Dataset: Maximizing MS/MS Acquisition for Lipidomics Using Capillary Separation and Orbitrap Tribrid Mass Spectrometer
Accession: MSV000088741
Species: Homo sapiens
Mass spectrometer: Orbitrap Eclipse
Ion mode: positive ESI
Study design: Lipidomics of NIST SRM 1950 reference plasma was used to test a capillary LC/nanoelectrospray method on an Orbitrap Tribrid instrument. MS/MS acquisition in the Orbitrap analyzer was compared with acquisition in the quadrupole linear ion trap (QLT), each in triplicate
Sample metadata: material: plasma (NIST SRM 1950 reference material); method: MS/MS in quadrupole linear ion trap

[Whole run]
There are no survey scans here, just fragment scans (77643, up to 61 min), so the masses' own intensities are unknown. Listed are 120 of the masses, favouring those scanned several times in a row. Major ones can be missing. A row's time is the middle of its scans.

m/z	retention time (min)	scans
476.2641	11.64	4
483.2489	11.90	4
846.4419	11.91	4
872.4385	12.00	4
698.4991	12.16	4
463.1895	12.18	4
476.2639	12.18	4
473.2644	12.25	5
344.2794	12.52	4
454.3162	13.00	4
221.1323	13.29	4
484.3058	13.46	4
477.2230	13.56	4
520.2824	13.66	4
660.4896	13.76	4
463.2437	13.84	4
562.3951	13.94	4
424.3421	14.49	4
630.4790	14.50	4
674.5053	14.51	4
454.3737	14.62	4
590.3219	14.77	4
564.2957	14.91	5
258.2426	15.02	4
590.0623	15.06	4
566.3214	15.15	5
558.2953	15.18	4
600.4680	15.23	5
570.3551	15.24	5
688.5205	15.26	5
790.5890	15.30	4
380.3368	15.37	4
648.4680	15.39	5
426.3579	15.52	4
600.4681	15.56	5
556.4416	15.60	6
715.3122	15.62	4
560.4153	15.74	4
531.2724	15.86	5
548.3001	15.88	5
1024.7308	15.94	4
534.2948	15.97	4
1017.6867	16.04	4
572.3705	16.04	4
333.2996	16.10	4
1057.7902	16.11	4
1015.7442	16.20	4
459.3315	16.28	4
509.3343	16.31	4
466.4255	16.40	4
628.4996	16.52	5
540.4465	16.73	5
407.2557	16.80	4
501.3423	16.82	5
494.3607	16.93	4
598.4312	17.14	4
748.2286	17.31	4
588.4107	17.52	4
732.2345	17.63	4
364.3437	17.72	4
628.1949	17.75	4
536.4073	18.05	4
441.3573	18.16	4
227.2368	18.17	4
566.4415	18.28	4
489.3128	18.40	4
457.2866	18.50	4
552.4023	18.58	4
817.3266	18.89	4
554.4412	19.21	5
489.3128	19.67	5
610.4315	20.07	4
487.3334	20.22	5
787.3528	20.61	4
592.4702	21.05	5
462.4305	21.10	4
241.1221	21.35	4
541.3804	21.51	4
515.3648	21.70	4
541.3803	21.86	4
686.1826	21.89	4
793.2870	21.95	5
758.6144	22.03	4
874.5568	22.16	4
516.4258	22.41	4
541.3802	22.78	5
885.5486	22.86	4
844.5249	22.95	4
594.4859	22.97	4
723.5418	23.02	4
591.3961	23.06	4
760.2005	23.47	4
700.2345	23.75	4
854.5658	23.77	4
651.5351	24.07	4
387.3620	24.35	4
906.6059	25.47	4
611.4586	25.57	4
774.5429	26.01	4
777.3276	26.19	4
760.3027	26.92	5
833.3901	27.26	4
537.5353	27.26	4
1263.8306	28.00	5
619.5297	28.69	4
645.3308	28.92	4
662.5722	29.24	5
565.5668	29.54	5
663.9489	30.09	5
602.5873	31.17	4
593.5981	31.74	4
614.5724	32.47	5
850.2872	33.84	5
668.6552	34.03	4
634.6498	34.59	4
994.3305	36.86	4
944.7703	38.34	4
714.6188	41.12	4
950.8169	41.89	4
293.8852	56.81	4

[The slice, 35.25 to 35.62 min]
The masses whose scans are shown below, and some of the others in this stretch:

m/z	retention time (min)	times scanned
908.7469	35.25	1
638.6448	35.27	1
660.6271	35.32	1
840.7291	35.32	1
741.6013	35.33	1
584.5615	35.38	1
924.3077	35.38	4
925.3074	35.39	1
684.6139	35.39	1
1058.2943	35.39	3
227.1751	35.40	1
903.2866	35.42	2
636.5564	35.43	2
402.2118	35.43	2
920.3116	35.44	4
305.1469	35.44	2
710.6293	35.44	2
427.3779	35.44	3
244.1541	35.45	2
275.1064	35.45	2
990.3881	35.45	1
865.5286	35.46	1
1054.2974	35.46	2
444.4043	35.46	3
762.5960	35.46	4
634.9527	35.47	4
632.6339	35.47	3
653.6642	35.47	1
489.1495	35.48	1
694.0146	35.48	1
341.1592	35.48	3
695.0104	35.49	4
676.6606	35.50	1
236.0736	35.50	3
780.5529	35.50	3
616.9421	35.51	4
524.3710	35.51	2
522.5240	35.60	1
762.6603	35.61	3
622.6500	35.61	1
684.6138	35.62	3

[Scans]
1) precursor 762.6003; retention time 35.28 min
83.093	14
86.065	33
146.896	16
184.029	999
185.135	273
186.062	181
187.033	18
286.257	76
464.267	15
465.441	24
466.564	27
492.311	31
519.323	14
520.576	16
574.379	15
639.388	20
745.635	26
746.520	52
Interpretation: Best ion formula, uncertain: C42H85NO8P+. A better scan would help confirm this.

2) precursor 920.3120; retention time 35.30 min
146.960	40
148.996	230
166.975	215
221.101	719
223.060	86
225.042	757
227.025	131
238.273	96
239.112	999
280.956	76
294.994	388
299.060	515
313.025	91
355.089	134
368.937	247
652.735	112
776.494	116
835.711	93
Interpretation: Reads as siloxane background ion. A better scan would help confirm this.

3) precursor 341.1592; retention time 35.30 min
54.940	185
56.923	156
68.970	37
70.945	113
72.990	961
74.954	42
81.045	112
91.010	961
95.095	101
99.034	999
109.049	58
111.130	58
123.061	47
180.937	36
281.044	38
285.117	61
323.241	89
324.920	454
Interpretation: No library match. Formula: undetermined.

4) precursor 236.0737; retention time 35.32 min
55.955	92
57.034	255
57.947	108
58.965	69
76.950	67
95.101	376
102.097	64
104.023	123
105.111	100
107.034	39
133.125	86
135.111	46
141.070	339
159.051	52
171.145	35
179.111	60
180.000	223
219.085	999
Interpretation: Ion formula C12H14NO2S+; adduct and structure open. A better scan would help confirm this. Much of the strong signal is not assigned to this ion.

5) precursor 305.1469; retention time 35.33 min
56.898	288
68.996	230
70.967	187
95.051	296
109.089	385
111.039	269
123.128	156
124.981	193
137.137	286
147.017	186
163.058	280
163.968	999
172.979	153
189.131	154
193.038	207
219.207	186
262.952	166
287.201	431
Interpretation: Best ion formula, uncertain: C14H22N2NaO4+. Another ion of the same compound would help confirm this. Much of the strong signal is not assigned to this ion.

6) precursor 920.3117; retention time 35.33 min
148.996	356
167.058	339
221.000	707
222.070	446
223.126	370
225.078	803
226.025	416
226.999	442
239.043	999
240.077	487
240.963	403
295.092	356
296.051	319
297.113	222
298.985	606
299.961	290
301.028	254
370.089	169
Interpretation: Reads as siloxane background ion. A better scan would help confirm this.

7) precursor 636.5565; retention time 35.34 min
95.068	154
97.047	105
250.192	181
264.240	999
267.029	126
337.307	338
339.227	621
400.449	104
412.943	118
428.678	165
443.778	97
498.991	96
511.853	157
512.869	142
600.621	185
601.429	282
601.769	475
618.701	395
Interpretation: Best ion formula, uncertain: C39H74NO5+. Much of the strong signal is not assigned to this ion.

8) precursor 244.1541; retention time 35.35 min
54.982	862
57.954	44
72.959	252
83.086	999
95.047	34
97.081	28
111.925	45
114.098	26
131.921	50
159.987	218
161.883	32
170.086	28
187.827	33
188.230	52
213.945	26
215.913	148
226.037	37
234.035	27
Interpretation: Best ion formula, uncertain: C12H22NO4+. Much of the strong signal is not assigned to this ion.

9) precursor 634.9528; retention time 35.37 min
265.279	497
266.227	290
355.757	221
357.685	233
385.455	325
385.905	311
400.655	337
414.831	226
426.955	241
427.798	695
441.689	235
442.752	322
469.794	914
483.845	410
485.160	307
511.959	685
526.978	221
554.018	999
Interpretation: Reads as inorganic or metal-containing ion.

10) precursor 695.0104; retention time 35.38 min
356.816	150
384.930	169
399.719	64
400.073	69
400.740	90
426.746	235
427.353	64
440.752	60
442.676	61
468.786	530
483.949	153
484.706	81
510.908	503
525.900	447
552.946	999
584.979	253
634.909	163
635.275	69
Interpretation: Reads as inorganic or metal-containing ion.

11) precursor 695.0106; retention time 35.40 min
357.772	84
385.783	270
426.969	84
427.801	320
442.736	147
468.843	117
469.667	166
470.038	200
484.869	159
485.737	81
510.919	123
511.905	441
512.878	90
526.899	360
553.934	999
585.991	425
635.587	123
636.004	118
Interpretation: Reads as inorganic or metal-containing ion.

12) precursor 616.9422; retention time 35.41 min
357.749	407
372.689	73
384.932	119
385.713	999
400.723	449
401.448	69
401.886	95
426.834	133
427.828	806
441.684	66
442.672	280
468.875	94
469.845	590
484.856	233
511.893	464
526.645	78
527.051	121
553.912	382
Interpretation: Reads as inorganic or metal-containing ion.

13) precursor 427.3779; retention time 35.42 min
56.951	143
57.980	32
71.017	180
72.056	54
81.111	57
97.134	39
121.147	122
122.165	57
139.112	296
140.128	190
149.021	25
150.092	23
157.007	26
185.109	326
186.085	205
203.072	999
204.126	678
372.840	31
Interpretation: Ion formula C26H51O4+; adduct and structure open. A better scan would help confirm this. Much of the strong signal is not assigned to this ion.

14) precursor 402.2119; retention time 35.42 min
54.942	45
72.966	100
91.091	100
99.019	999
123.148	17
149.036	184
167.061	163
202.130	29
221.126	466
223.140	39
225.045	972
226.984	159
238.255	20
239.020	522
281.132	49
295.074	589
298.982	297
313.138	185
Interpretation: Reads as siloxane background ion. A better scan would help confirm this.

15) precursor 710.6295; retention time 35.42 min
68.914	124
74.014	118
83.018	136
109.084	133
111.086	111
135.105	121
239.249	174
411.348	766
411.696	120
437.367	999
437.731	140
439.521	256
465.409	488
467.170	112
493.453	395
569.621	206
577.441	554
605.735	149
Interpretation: Best ion formula, uncertain: C43H84NO6+.

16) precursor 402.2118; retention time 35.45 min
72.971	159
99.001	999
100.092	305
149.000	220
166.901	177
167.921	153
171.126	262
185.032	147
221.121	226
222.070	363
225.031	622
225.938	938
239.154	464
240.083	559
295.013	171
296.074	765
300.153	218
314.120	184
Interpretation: Reads as siloxane background ion. A better scan would help confirm this.

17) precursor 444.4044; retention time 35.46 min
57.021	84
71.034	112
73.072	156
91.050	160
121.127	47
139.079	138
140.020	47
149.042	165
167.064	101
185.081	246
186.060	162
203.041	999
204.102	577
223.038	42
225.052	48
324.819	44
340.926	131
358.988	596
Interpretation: Best ion formula, uncertain: C26H54NO4+. Much of the strong signal is not assigned to this ion.

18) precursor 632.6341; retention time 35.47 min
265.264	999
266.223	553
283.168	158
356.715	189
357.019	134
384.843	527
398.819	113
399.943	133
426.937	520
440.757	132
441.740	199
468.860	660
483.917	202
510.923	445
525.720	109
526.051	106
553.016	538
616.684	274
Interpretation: Ion formula C42H82NO2+; adduct and structure open. A better scan would help confirm this. Much of the strong signal is not assigned to this ion.

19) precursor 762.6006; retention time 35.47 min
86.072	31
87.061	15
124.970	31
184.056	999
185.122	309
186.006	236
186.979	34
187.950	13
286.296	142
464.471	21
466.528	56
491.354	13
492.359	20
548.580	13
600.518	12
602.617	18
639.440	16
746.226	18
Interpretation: Best ion formula, uncertain: C42H85NO8P+.

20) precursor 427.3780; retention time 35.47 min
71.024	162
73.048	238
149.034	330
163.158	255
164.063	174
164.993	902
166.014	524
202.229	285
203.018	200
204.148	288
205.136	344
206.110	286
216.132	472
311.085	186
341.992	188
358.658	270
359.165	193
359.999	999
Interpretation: Best ion formula, uncertain: C26H51O4+. A better scan would help confirm this. Much of the strong signal is not assigned to this ion.

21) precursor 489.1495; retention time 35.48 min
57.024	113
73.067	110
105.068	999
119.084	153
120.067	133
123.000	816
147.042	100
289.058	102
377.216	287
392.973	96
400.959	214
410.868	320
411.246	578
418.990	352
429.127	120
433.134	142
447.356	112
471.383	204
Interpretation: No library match. Formula: undetermined. Precursor loses C2H4O2 to 429.127.

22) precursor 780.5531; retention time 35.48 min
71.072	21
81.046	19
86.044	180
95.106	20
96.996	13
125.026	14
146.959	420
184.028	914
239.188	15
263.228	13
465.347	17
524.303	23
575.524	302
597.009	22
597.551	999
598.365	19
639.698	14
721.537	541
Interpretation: Tentatively the lipid PC 36:5 (C44H78NO8P, [M+H]+).
Peak formulas, by exact mass:
  721.537 C42H76NO6P+•
  184.028 C8H9O3P+•

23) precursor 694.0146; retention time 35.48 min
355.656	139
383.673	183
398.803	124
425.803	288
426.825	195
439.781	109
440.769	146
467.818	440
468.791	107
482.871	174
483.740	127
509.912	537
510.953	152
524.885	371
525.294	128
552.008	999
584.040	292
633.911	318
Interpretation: Reads as inorganic or metal-containing ion.

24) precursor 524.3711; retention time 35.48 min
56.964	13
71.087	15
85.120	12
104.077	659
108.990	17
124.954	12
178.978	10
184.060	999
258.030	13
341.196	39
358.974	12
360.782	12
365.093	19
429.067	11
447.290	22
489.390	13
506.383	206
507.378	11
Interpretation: Best ion formula, uncertain: C26H55NO7P+. Likely class: Glycerophospholipids.
Peak formulas, by exact mass:
  184.060 C8H10NO4+

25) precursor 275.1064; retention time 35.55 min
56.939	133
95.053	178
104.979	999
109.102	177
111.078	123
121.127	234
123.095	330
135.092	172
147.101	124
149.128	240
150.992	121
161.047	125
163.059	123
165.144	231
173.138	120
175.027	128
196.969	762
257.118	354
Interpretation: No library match. Formula: undetermined.

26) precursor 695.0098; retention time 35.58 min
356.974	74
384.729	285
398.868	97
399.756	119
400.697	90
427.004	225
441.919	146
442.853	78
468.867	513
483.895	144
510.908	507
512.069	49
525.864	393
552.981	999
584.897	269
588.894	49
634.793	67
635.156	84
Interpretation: Reads as inorganic or metal-containing ion.

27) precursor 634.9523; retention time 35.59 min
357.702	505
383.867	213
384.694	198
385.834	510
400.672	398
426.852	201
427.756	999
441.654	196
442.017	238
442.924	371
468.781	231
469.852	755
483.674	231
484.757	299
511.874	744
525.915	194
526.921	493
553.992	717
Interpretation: Reads as inorganic or metal-containing ion.

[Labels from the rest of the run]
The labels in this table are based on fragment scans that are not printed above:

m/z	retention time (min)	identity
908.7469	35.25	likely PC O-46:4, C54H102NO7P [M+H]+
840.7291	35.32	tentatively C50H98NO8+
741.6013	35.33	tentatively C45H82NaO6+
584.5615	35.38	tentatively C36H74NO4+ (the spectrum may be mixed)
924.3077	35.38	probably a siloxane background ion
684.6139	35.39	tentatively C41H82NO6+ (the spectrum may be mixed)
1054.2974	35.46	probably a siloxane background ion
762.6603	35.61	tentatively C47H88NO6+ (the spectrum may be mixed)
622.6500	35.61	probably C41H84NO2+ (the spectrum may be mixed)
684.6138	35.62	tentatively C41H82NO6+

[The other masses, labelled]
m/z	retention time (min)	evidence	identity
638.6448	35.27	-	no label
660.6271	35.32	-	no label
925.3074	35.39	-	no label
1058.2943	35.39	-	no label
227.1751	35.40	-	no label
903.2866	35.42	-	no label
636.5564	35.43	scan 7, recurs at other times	tentatively C39H74NO5+ (the spectrum may be mixed) (perhaps background, or a peak's tail)
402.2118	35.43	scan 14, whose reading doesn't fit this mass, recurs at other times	no label (perhaps background, or a peak's tail)
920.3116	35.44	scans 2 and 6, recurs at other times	probably a siloxane background ion (perhaps background, or a peak's tail)
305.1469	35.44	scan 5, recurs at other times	tentatively C14H22N2NaO4+ (the spectrum may be mixed) (perhaps background, or a peak's tail)
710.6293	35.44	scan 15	tentatively C43H84NO6+
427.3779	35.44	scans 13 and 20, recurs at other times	probably C26H51O4+ (the spectrum may be mixed) (perhaps background, or a peak's tail)
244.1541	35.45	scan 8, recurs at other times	tentatively C12H22NO4+ (the spectrum may be mixed) (perhaps background, or a peak's tail)
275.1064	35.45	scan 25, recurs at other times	no label (perhaps background, or a peak's tail)
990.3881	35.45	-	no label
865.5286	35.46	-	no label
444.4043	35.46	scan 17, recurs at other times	tentatively C26H54NO4+ (the spectrum may be mixed) (perhaps background, or a peak's tail)
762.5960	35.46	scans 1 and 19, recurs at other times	tentatively C42H85NO8P+ (perhaps background, or a peak's tail)
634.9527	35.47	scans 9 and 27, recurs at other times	probably an inorganic or metal-containing ion (perhaps background, or a peak's tail)
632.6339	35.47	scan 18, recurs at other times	probably C42H82NO2+ (the spectrum may be mixed) (perhaps background, or a peak's tail)
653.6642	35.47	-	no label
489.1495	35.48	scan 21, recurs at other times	no label (perhaps background, or a peak's tail)
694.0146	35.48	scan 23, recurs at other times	probably an inorganic or metal-containing ion (perhaps background, or a peak's tail)
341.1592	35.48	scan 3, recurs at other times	no label (perhaps background, or a peak's tail)
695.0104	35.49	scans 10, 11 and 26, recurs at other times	probably an inorganic or metal-containing ion (perhaps background, or a peak's tail)
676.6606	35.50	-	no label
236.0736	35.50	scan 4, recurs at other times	probably C12H14NO2S+ (the spectrum may be mixed) (perhaps background, or a peak's tail)
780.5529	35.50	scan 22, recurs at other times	tentatively PC 36:5, C44H78NO8P [M+H]+ (perhaps background, or a peak's tail)
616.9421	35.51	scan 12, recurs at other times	probably an inorganic or metal-containing ion (perhaps background, or a peak's tail)
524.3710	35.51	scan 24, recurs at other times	tentatively C26H55NO7P+ (perhaps background, or a peak's tail)
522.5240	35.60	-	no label